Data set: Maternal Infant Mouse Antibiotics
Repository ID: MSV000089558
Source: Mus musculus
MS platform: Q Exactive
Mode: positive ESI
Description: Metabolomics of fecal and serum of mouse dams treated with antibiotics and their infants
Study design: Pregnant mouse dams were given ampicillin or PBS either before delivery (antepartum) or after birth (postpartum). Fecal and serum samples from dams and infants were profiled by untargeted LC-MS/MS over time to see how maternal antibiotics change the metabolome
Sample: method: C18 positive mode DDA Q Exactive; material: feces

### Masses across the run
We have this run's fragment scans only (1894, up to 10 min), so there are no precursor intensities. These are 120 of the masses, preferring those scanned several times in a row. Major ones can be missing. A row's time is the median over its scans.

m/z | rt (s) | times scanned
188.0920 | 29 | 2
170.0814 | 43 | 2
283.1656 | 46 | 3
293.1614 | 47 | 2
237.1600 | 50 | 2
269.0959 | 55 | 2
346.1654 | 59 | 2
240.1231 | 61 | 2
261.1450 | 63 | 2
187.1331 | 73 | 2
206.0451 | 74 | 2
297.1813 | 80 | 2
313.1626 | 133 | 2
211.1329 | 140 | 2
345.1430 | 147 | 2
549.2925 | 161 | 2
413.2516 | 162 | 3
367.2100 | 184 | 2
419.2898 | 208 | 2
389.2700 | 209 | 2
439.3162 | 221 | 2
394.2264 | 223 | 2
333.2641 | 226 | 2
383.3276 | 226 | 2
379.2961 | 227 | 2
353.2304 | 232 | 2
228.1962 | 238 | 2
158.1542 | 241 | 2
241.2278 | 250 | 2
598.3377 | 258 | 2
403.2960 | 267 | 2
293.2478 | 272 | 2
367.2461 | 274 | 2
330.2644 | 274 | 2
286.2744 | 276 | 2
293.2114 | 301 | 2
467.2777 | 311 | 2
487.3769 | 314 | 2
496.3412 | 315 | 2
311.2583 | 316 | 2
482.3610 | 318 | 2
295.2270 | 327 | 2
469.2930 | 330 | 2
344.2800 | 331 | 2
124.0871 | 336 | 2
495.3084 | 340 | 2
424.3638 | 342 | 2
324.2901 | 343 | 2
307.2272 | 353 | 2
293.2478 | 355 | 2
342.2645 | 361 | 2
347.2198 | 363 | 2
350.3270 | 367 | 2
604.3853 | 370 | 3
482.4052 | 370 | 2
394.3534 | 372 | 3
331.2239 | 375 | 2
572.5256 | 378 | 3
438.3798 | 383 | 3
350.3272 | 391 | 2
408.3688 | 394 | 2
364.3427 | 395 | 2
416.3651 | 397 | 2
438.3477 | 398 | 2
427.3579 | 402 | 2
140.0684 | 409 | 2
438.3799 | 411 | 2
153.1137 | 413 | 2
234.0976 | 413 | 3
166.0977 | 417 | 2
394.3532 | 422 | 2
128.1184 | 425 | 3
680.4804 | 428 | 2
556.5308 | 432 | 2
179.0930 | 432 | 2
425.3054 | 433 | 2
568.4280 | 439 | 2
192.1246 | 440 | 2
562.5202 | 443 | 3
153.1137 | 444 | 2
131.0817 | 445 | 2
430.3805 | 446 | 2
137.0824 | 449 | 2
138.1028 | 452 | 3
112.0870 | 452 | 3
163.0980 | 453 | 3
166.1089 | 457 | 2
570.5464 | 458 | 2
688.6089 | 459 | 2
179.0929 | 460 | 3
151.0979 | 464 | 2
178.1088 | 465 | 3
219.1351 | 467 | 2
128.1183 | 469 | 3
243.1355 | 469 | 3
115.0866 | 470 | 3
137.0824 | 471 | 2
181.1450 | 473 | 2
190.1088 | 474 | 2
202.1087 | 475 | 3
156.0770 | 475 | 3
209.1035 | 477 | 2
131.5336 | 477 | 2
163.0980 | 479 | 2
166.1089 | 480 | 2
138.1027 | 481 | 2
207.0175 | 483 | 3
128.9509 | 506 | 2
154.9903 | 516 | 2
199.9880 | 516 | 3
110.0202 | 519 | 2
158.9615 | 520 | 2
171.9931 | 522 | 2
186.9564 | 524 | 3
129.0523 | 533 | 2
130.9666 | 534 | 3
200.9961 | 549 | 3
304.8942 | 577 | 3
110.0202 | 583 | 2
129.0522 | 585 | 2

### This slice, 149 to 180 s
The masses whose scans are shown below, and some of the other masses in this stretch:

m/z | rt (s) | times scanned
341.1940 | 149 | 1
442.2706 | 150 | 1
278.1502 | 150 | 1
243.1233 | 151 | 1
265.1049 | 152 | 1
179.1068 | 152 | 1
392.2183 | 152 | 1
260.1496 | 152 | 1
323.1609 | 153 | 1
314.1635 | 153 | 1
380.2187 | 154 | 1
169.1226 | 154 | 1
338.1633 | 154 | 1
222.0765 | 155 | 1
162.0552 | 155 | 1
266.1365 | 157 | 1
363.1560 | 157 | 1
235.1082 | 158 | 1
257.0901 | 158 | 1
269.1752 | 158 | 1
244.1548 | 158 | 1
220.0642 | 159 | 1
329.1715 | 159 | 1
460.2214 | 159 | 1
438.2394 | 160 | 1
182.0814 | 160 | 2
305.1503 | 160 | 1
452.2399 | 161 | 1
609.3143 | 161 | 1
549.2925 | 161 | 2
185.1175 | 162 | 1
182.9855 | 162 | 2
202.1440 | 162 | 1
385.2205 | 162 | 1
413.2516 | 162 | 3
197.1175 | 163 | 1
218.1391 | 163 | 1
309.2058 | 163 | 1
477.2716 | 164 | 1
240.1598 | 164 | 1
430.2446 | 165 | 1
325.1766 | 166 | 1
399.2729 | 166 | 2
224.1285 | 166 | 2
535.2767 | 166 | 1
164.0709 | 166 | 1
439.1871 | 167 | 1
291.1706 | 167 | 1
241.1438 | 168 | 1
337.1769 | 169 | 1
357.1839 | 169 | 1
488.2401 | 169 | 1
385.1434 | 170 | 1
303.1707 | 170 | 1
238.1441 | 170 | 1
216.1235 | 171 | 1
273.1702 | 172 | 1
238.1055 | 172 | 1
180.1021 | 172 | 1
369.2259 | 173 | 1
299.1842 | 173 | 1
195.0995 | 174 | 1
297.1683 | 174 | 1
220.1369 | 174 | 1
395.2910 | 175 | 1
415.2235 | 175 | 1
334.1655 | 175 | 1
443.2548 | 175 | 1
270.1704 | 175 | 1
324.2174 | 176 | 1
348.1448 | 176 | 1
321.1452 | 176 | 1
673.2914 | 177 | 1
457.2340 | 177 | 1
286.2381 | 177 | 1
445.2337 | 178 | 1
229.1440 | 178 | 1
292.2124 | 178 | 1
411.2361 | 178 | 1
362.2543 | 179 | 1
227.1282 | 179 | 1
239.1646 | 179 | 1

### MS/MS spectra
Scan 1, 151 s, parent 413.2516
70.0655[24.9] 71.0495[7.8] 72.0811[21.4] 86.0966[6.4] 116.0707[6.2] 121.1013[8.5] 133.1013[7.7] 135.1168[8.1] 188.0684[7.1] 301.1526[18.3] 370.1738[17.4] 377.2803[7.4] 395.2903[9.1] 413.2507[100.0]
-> Fragments with one fitting formula: 135.1168 C10H15+, 133.1013 C10H13+, 121.1013 C9H13+, 116.0707 C5H10NO2+, 86.0966 C5H12N+, 72.0811 C4H10N+, 71.0495 C4H7O+, 70.0655 C4H8N+.

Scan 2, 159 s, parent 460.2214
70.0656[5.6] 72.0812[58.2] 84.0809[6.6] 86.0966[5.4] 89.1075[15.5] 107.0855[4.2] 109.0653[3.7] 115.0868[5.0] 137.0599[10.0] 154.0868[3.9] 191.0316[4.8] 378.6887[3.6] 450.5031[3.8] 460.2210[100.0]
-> Ion formula probably C25H31N3NaO4+. This scan alone may not settle the call.
Assigned peaks:
460.2210 precursor
191.0316 C8H8NaO4+
154.0868 C8H12NO2+
137.0599 C8H9O2+
115.0868 C5H11N2O+
109.0653 C7H9O+
107.0855 C8H11+
89.1075 C4H13N2+
86.0966 C5H12N+
84.0809 C5H10N+
72.0812 C4H10N+
70.0656 C4H8N+

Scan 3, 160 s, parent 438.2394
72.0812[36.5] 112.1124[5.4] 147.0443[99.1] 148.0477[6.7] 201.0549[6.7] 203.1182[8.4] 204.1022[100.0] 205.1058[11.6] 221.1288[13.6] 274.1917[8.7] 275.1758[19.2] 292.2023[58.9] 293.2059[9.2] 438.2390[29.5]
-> C25H31N3O4, [M+H]+: Dicoumaroyl Spermidine or an isomer (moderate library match). O=C(C=Cc1ccc(O)cc1)NCCCCNCCCNC(=O)C=Cc1ccc(O)cc1. Belongs to Benzenoids > Benzene and substituted derivatives.
Assigned peaks:
438.2390 precursor
292.2023 C16H26N3O2+
275.1758 C16H23N2O2+
274.1917 C16H24N3O+
221.1288 C12H17N2O2+
204.1022 C12H14NO2+
203.1182 C12H15N2O+
147.0443 C9H7O2+
72.0812 C4H10N+

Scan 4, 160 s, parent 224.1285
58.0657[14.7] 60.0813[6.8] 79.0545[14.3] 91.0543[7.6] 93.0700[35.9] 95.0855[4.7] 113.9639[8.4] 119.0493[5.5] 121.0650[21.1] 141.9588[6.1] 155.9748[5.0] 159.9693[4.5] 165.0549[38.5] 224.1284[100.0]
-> The ion is C12H18NO3+.
Assigned peaks:
224.1284 precursor
165.0549 C9H9O3+
121.0650 C8H9O+
119.0493 C8H7O+
95.0855 C7H11+
93.0700 C7H9+
91.0543 C7H7+
79.0545 C6H7+
60.0813 C3H10N+
58.0657 C3H8N+

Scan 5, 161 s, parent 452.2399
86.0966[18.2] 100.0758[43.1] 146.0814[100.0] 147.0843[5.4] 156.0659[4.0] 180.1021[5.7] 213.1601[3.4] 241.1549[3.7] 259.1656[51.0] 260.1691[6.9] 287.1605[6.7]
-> C22H34N3O7+; most likely C22H33N3O7 as [M+H]+. No structure assigned. Likely class: Carboxylic acids and derivatives.
Assigned peaks:
287.1605 C13H23N2O5+
259.1656 C12H23N2O4+
180.1021 C10H14NO2+
156.0659 C7H10NO3+
146.0814 C6H12NO3+
100.0758 C5H10NO+
86.0966 C5H12N+

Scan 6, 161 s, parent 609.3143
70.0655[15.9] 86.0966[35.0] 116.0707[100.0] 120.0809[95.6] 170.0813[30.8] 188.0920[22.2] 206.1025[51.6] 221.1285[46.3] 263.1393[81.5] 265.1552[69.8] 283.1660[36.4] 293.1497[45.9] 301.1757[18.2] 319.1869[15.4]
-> C29H45N4O10+; most likely C29H44N4O10 as [M+H]+. No structure assigned. Likely class: Carboxylic acids and derivatives.
Assigned peaks:
319.1869 C14H27N2O6+
301.1757 C14H25N2O5+
293.1497 C15H21N2O4+
283.1660 C14H23N2O4+
265.1552 C14H21N2O3+
263.1393 C14H19N2O3+
221.1285 C12H17N2O2+
206.1025 C8H16NO5+
188.0920 C8H14NO4+
170.0813 C8H12NO3+
120.0809 C8H10N+
116.0707 C5H10NO2+
86.0966 C5H12N+
70.0655 C4H8N+

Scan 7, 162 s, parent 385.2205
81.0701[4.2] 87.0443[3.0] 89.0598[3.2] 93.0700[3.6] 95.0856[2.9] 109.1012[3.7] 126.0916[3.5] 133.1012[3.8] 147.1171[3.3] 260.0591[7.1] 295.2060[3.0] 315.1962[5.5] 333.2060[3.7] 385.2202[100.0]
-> Fragments with one fitting formula: 147.1171 C11H15+, 133.1012 C10H13+, 126.0916 C7H12NO+, 109.1012 C8H13+, 95.0856 C7H11+, 93.0700 C7H9+, 89.0598 C4H9O2+, 87.0443 C4H7O2+, 81.0701 C6H9+.

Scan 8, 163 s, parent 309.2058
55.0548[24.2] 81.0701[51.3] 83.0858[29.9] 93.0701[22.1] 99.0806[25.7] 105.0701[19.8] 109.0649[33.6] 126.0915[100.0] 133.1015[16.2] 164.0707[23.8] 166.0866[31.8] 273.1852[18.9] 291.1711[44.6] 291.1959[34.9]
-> Ion formula probably C18H29O4+.
Assigned peaks:
291.1959 C18H27O3+
273.1852 C18H25O2+
133.1015 C10H13+
109.0649 C7H9O+
105.0701 C8H9+
99.0806 C6H11O+
93.0701 C7H9+
83.0858 C6H11+
81.0701 C6H9+
55.0548 C4H7+

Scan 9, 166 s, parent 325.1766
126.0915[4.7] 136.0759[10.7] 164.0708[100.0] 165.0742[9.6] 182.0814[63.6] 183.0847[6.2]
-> Ion formula probably C16H25N2O5+. The call may need more than this one scan.
Assigned peaks:
182.0814 C9H12NO3+
164.0708 C9H10NO2+
136.0759 C8H10NO+
126.0915 C7H12NO+

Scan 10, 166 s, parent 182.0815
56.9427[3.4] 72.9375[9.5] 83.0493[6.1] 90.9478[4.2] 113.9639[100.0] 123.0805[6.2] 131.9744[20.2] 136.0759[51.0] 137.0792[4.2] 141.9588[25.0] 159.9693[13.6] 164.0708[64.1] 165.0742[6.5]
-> Ion formula probably C9H12NO3+. Some main peaks are unassigned, so the spectrum may be mixed.

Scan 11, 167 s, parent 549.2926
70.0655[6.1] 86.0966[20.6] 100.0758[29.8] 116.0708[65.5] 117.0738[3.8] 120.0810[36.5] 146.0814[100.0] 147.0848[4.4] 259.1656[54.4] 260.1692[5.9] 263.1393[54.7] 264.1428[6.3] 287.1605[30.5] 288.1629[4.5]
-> Ion formula probably C27H41N4O8+.
Assigned peaks:
287.1605 C13H23N2O5+
263.1393 C14H19N2O3+
259.1656 C12H23N2O4+
146.0814 C6H12NO3+
120.0810 C8H10N+
116.0708 C5H10NO2+
100.0758 C5H10NO+
86.0966 C5H12N+
70.0655 C4H8N+

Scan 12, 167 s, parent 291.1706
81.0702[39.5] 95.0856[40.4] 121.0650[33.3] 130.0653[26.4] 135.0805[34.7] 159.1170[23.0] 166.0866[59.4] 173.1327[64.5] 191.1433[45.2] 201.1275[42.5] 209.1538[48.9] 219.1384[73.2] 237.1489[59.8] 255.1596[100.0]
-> Ion formula probably C16H23N2O3+. The call may need more than this one scan.
Chance of each structure for C16H23N2O3 [M]+:
O=C(O)C1CCCN1C(=O)CCCCC[n+]1ccccc1 (in silico) 0.14
something else 0.86
Assigned peaks:
237.1489 C14H21O3+
219.1384 C14H19O2+
209.1538 C13H21O2+
201.1275 C14H17O+
191.1433 C13H19O+
173.1327 C13H17+
166.0866 C9H12NO2+
159.1170 C12H15+
135.0805 C9H11O+
130.0653 C9H8N+
121.0650 C8H9O+
95.0856 C7H11+
81.0702 C6H9+

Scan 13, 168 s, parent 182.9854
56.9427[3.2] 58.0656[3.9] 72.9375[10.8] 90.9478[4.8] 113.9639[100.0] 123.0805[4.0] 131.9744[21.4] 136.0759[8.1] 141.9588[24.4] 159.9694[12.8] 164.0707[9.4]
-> Reads as inorganic or metal-containing ion.

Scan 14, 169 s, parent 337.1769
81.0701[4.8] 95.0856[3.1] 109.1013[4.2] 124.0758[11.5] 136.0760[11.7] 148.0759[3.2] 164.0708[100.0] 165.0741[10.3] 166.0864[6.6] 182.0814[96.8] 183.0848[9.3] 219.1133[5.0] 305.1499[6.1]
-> C17H25N2O5+; most likely C17H24N2O5 as [M+H]+. No structure assigned. This scan alone may not settle the call.
Assigned peaks:
305.1499 C16H21N2O4+
219.1133 C12H15N2O2+
182.0814 C9H12NO3+
166.0864 C9H12NO2+
164.0708 C9H10NO2+
136.0760 C8H10NO+
124.0758 C7H10NO+
109.1013 C8H13+
81.0701 C6H9+

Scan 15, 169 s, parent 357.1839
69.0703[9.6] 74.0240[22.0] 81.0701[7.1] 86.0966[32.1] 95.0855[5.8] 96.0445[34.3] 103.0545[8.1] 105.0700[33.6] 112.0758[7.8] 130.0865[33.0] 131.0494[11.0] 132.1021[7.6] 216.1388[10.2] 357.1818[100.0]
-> Fragments with one fitting formula: 132.1021 C6H14NO2+, 130.0865 C6H12NO2+, 112.0758 C6H10NO+, 105.0700 C8H9+, 103.0545 C8H7+, 96.0445 C5H6NO+, 95.0855 C7H11+, 86.0966 C5H12N+, 81.0701 C6H9+, 74.0240 C2H4NO2+, 69.0703 C5H9+. Candidate ion formulas, none certain: C17H29N2O4S+ 0.14.

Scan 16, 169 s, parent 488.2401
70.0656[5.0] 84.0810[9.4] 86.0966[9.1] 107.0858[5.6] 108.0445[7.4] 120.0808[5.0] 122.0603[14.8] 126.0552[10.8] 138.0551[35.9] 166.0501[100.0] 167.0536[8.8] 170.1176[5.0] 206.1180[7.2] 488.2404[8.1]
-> Fragments with one fitting formula: 138.0551 C7H8NO2+, 126.0552 C6H8NO2+, 122.0603 C7H8NO+, 108.0445 C6H6NO+, 107.0858 C8H11+, 86.0966 C5H12N+, 84.0810 C5H10N+. Candidate ion formulas, none certain: C25H34N3O7+ 0.29.

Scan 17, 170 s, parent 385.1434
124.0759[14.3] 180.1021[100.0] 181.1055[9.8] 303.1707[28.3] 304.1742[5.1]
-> Fragments with one fitting formula: 124.0759 C7H10NO+. Candidate ion formulas, none certain: C17H25N2O6S+ 0.40.

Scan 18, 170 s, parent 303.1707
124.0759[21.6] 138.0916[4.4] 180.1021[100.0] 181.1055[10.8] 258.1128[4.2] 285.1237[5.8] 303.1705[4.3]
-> Ion formula probably C17H23N2O3+.
Assigned peaks:
303.1705 precursor
258.1128 C15H16NO3+
180.1021 C10H14NO2+
138.0916 C8H12NO+
124.0759 C7H10NO+

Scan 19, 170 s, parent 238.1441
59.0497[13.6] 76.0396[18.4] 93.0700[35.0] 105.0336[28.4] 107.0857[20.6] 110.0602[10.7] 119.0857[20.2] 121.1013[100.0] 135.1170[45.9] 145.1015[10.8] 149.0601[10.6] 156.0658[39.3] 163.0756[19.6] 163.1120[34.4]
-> The ion is C13H20NO3+. Likely class: Carboxylic acids and derivatives.
Assigned peaks:
163.1120 C11H15O+
163.0756 C10H11O2+
156.0658 C7H10NO3+
149.0601 C9H9O2+
145.1015 C11H13+
135.1170 C10H15+
121.1013 C9H13+
119.0857 C9H11+
110.0602 C6H8NO+
107.0857 C8H11+
105.0336 C7H5O+
93.0700 C7H9+
76.0396 C2H6NO2+
59.0497 C3H7O+

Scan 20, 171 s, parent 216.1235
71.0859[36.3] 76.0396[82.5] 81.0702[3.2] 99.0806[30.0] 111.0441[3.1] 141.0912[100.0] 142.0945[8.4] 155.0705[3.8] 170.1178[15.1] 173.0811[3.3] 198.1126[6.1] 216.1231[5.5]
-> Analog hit: 3-oxo-C8-homoserine lactone | CCCCCC(=O)CC(=O)NC1CCOC1=O | [M+H]+ | delta -26.0157 | -C2H2. Formula C10H17NO4, [M+H]+. The scaffold is a hypothesis.
Assigned peaks:
216.1231 precursor
198.1126 C10H16NO3+
170.1178 C9H16NO2+
141.0912 C8H13O2+
99.0806 C6H11O+
76.0396 C2H6NO2+
71.0859 C5H11+

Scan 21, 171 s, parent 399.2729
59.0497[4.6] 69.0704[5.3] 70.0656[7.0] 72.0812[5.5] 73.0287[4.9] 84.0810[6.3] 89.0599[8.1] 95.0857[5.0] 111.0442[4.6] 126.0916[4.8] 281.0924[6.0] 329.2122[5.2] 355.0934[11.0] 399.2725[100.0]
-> Fragments with one fitting formula: 126.0916 C7H12NO+, 111.0442 C6H7O2+, 95.0857 C7H11+, 89.0599 C4H9O2+, 84.0810 C5H10N+, 73.0287 C3H5O2+, 72.0812 C4H10N+, 70.0656 C4H8N+, 69.0704 C5H9+, 59.0497 C3H7O+.

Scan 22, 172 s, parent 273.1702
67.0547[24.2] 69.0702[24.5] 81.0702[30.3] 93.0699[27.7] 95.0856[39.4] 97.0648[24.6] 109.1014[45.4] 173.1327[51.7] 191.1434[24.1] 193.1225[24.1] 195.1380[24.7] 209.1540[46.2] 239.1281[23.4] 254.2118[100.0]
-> Precursor loses CH2O2 + H2O to 209.1540. Fragments with one fitting formula: 109.1014 C8H13+, 97.0648 C6H9O+, 95.0856 C7H11+, 93.0699 C7H9+, 81.0702 C6H9+, 69.0702 C5H9+, 67.0547 C5H7+.

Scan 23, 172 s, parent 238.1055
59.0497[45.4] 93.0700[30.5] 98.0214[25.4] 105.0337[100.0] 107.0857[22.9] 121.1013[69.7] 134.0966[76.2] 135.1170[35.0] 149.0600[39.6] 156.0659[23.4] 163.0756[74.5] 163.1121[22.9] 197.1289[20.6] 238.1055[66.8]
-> Elutes with scan 20, and the two masses fit one molecule, C10H17NO4, as [M+H]+ there and [M+Na]+ here. The ion is then C10H17NNaO4+.
Assigned peaks:
238.1055 precursor
163.0756 C10H11O2+
156.0659 C7H10NO3+
149.0600 C9H9O2+
134.0966 C9H12N+
121.1013 C9H13+
107.0857 C8H11+
105.0337 C7H5O+
98.0214 C2H5NNaO2+
93.0700 C7H9+
59.0497 C3H7O+

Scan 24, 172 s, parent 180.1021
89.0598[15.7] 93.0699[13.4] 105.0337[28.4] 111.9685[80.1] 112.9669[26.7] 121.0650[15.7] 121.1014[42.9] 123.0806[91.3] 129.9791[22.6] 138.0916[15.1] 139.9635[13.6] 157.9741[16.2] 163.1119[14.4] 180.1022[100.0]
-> The ion is C10H14NO2+. This scan alone may not settle the call.
Assigned peaks:
180.1022 precursor
138.0916 C8H12NO+
123.0806 C8H11O+
121.1014 C9H13+
121.0650 C8H9O+
105.0337 C7H5O+
93.0699 C7H9+

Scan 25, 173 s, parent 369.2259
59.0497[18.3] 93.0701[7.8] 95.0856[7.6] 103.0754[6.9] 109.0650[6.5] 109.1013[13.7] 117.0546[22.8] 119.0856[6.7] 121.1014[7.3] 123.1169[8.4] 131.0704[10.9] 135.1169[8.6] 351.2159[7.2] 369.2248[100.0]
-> Precursor loses H2O to 351.2159. Fragments with one fitting formula: 135.1169 C10H15+, 131.0704 C6H11O3+, 123.1169 C9H15+, 121.1014 C9H13+, 119.0856 C9H11+, 117.0546 C5H9O3+, 109.1013 C8H13+, 109.0650 C7H9O+, 103.0754 C5H11O2+, 95.0856 C7H11+, 93.0701 C7H9+, 59.0497 C3H7O+.

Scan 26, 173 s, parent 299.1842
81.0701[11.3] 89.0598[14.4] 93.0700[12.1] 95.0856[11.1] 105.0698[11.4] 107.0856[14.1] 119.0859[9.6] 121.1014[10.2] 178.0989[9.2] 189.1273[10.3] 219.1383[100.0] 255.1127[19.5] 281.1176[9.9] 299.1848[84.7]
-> Ion formula probably C14H28NaO5+. This ion alone may not settle the call.

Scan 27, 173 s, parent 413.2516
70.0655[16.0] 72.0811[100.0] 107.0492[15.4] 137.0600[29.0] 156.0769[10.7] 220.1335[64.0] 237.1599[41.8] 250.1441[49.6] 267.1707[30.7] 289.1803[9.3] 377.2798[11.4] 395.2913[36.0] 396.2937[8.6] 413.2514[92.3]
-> Candidate ion formulas, none certain: C18H33N6O5+ 0.60. The first would be C18H32N6O5 as [M+H]+. Under C18H33N6O5+: assigned ions: 267.1707 C14H23N2O3+, 250.1441 C14H20NO3+, 237.1599 C13H21N2O2+, 220.1335 C13H18NO2+, 156.0769 C6H10N3O2+, 137.0600 C8H9O2+, 107.0492 C7H7O+, 72.0811 C4H10N+, 70.0655 C4H8N+.

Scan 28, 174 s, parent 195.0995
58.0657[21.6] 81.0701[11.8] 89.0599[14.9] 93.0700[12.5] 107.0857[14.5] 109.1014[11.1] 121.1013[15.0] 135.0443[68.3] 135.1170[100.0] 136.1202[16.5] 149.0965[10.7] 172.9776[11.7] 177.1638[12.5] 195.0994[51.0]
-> Ion formula probably C9H16NaO3+.

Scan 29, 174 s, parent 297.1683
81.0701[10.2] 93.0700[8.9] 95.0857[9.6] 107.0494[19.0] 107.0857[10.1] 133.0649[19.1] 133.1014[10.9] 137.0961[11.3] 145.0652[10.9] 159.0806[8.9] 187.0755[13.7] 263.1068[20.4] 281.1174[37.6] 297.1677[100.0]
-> Fragments with one fitting formula: 137.0961 C9H13O+, 133.1014 C10H13+, 107.0857 C8H11+, 107.0494 C7H7O+, 95.0857 C7H11+, 93.0700 C7H9+, 81.0701 C6H9+.

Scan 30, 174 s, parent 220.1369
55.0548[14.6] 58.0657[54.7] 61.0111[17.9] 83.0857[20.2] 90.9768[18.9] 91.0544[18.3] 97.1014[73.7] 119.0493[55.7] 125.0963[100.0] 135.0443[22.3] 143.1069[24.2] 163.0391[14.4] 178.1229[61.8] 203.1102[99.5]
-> The ion is C10H22NO2S+.
Assigned peaks:
203.1102 C10H19O2S+
143.1069 C8H15O2+
125.0963 C8H13O+
97.1014 C7H13+
91.0544 C7H7+
83.0857 C6H11+
61.0111 C2H5S+
58.0657 C3H8N+
55.0548 C4H7+

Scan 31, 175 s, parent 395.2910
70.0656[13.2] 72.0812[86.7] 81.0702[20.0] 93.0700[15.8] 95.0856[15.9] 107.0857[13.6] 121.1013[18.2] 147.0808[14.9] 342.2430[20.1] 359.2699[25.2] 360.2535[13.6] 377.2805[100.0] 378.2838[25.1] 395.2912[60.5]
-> The ion is C22H39N2O4+.
Assigned peaks:
395.2912 precursor
377.2805 C22H37N2O3+
360.2535 C22H34NO3+
359.2699 C22H35N2O2+
342.2430 C22H32NO2+
147.0808 C10H11O+
121.1013 C9H13+
107.0857 C8H11+
95.0856 C7H11+
93.0700 C7H9+
81.0702 C6H9+
72.0812 C4H10N+
70.0656 C4H8N+

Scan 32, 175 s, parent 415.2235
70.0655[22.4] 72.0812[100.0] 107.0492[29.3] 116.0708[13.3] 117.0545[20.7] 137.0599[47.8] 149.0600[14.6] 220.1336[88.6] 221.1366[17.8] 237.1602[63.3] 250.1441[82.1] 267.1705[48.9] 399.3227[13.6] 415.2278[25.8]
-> C23H31N2O5+; most likely C23H30N2O5 as [M+H]+. No structure assigned. Likely class: Phenols.
Chance of each structure for C23H30N2O5 [M+H]+:
COc1cc(CCC(=O)NCCCCNC(=O)CCc2ccc(O)cc2)ccc1O (in silico) 0.21
something else 0.79
Assigned peaks:
415.2278 precursor
267.1705 C14H23N2O3+
250.1441 C14H20NO3+
237.1602 C13H21N2O2+
220.1336 C13H18NO2+
149.0600 C9H9O2+
137.0599 C8H9O2+
117.0545 C5H9O3+
116.0708 C5H10NO2+
107.0492 C7H7O+
72.0812 C4H10N+
70.0655 C4H8N+

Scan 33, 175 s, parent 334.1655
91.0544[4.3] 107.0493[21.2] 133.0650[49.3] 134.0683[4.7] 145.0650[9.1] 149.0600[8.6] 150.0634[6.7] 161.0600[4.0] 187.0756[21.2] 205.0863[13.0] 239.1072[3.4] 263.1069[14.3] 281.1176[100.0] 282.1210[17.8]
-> C18H24NO5+; most likely C18H20O5 as [M+NH4]+. No structure assigned.
Assigned peaks:
281.1176 C18H17O3+
263.1069 C18H15O2+
205.0863 C12H13O3+
187.0756 C12H11O2+
149.0600 C9H9O2+
145.0650 C10H9O+
133.0650 C9H9O+
107.0493 C7H7O+
91.0544 C7H7+

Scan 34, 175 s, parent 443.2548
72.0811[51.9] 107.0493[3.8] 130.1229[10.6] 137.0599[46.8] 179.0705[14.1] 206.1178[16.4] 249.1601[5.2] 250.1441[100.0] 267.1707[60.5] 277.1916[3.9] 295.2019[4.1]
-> C25H35N2O5+; most likely C25H34N2O5 as [M+H]+. No structure assigned.
Assigned peaks:
295.2019 C16H27N2O3+
267.1707 C14H23N2O3+
250.1441 C14H20NO3+
249.1601 C14H21N2O2+
206.1178 C12H16NO2+
179.0705 C10H11O3+
137.0599 C8H9O2+
130.1229 C7H16NO+
72.0811 C4H10N+

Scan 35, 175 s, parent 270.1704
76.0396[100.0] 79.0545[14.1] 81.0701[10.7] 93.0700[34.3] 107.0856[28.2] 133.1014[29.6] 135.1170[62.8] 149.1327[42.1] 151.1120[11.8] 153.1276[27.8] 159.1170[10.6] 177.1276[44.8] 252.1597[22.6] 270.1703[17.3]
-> The ion is C14H24NO4+. Likely class: Carboxylic acids and derivatives.
Assigned peaks:
270.1703 precursor
252.1597 C14H22NO3+
177.1276 C12H17O+
159.1170 C12H15+
153.1276 C10H17O+
151.1120 C10H15O+
149.1327 C11H17+
135.1170 C10H15+
133.1014 C10H13+
107.0856 C8H11+
93.0700 C7H9+
81.0701 C6H9+
79.0545 C6H7+
76.0396 C2H6NO2+

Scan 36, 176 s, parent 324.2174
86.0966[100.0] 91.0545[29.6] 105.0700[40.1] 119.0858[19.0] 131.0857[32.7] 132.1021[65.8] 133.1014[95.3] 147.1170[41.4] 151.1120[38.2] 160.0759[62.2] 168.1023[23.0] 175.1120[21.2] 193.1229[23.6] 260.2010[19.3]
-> The ion is C18H30NO4+. Likely class: Carboxylic acids and derivatives.
Assigned peaks:
260.2010 C17H26NO+
193.1229 C12H17O2+
175.1120 C12H15O+
168.1023 C9H14NO2+
160.0759 C10H10NO+
151.1120 C10H15O+
147.1170 C11H15+
133.1014 C10H13+
132.1021 C6H14NO2+
131.0857 C10H11+
119.0858 C9H11+
105.0700 C8H9+
91.0545 C7H7+
86.0966 C5H12N+

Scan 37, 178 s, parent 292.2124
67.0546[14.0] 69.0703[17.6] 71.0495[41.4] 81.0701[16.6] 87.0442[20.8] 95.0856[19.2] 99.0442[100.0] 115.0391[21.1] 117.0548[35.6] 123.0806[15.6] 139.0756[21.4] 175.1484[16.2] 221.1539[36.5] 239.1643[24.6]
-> A weak lead: FA 14:1;O3, C14H26O5, [M+NH4]+.
Assigned peaks:
239.1643 C14H23O3+
221.1539 C14H21O2+
175.1484 C13H19+
139.0756 C8H11O2+
123.0806 C8H11O+
117.0548 C5H9O3+
115.0391 C5H7O3+
99.0442 C5H7O2+
95.0856 C7H11+
87.0442 C4H7O2+
81.0701 C6H9+
71.0495 C4H7O+
69.0703 C5H9+
67.0546 C5H7+

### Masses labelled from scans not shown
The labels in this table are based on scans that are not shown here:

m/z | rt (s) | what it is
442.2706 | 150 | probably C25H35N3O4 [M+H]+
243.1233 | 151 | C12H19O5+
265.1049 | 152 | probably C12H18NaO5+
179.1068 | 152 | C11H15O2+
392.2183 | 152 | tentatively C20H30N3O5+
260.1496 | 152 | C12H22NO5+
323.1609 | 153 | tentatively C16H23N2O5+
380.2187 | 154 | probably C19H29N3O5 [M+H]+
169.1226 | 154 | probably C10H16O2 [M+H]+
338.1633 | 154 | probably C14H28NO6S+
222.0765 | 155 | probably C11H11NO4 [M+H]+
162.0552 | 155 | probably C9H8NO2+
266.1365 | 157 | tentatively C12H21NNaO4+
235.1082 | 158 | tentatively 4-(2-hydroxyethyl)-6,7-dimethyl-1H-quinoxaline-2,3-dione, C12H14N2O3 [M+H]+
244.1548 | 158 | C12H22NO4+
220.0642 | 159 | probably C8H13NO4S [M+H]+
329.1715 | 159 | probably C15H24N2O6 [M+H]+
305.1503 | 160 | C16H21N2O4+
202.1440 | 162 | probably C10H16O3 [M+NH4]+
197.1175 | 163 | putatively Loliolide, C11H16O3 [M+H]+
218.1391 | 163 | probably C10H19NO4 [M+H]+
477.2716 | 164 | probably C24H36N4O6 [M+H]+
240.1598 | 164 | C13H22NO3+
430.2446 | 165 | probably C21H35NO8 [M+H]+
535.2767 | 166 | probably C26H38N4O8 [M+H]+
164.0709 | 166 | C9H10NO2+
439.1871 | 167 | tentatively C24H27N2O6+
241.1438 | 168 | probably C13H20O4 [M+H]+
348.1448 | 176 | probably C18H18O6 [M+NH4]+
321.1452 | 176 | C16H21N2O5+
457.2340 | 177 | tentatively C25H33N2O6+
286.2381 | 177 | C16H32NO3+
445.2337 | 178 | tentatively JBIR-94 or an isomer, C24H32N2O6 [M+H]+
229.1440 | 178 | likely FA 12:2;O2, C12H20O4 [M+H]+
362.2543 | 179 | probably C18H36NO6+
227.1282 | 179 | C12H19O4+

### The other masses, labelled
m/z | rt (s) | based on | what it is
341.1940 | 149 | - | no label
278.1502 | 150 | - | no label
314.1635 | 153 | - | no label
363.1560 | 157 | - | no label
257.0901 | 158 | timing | probably [M+Na]+ of the molecule that gives 235.1082 (C12H14N2O3)
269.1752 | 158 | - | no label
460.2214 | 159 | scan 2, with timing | probably [M+Na]+ of the molecule that gives 438.2394 (tentatively Dicoumaroyl Spermidine or an isomer)
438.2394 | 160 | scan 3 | tentatively Dicoumaroyl Spermidine or an isomer, C25H31N3O4 [M+H]+
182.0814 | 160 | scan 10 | tentatively C9H12NO3+ (the spectrum may be mixed)
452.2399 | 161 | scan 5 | probably C22H33N3O7 [M+H]+
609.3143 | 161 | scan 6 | probably C29H44N4O10 [M+H]+
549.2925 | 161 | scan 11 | tentatively C27H41N4O8+
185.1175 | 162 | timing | probably [M+H]+ of the molecule that gives 202.1440 (C10H16O3)
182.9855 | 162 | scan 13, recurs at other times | probably an inorganic or metal-containing ion (perhaps background, or a peak's tail)
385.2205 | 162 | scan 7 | no label
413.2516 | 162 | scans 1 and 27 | no label
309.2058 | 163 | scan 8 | tentatively C18H29O4+
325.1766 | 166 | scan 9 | tentatively C16H25N2O5+
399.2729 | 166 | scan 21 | no label
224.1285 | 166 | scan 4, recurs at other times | C12H18NO3+ (perhaps background, or a peak's tail)
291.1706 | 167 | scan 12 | tentatively C16H23N2O3+
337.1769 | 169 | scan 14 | probably C17H24N2O5 [M+H]+
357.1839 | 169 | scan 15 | no label
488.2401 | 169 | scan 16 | no label
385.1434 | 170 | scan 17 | no label
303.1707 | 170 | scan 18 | tentatively C17H23N2O3+
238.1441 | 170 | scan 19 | C13H20NO3+
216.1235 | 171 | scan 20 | probably C10H17NO4 [M+H]+
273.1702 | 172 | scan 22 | no label
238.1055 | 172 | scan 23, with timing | probably [M+Na]+ of the molecule that gives 216.1235 (C10H17NO4)
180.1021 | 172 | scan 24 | probably C10H14NO2+
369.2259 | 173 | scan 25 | no label
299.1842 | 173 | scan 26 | tentatively C14H28NaO5+
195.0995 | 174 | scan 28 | tentatively C9H16NaO3+
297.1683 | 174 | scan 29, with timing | probably [M+Na]+ of the molecule that gives 292.2124 (tentatively FA 14:1;O3)
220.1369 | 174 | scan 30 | C10H22NO2S+
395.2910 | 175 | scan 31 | C22H39N2O4+
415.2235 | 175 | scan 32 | probably C23H30N2O5 [M+H]+
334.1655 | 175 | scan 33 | probably C18H20O5 [M+NH4]+
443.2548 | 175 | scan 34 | probably C25H34N2O5 [M+H]+
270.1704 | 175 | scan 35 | C14H24NO4+
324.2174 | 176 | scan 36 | C18H30NO4+
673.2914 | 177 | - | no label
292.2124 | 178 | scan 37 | tentatively FA 14:1;O3, C14H26O5 [M+NH4]+
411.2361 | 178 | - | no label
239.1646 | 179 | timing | probably [M+H-2H2O]+ of the molecule that gives 292.2124 (tentatively FA 14:1;O3)

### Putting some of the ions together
- At 158 s, 2 masses probably come from one molecule, tentatively 4-(2-hydroxyethyl)-6,7-dimethyl-1H-quinoxaline-2,3-dione (C12H14N2O3): 235.1082 [M+H]+ and 257.0901 [M+Na]+.
- At 160 s, 2 masses probably come from one molecule, tentatively Dicoumaroyl Spermidine or an isomer (C25H31N3O4): 438.2394 [M+H]+ and 460.2214 [M+Na]+.
- At 162 s, 2 masses probably come from one molecule, C10H16O3: 202.1440 [M+NH4]+ and 185.1175 [M+H]+.
- At 171 s, 2 masses probably come from one molecule, C10H17NO4: 216.1235 [M+H]+ and 238.1055 [M+Na]+.
- At 178 s, 3 masses probably come from one molecule, tentatively FA 14:1;O3 (C14H26O5): 292.2124 [M+NH4]+, 297.1683 [M+Na]+ and 239.1646 [M+H-2H2O]+.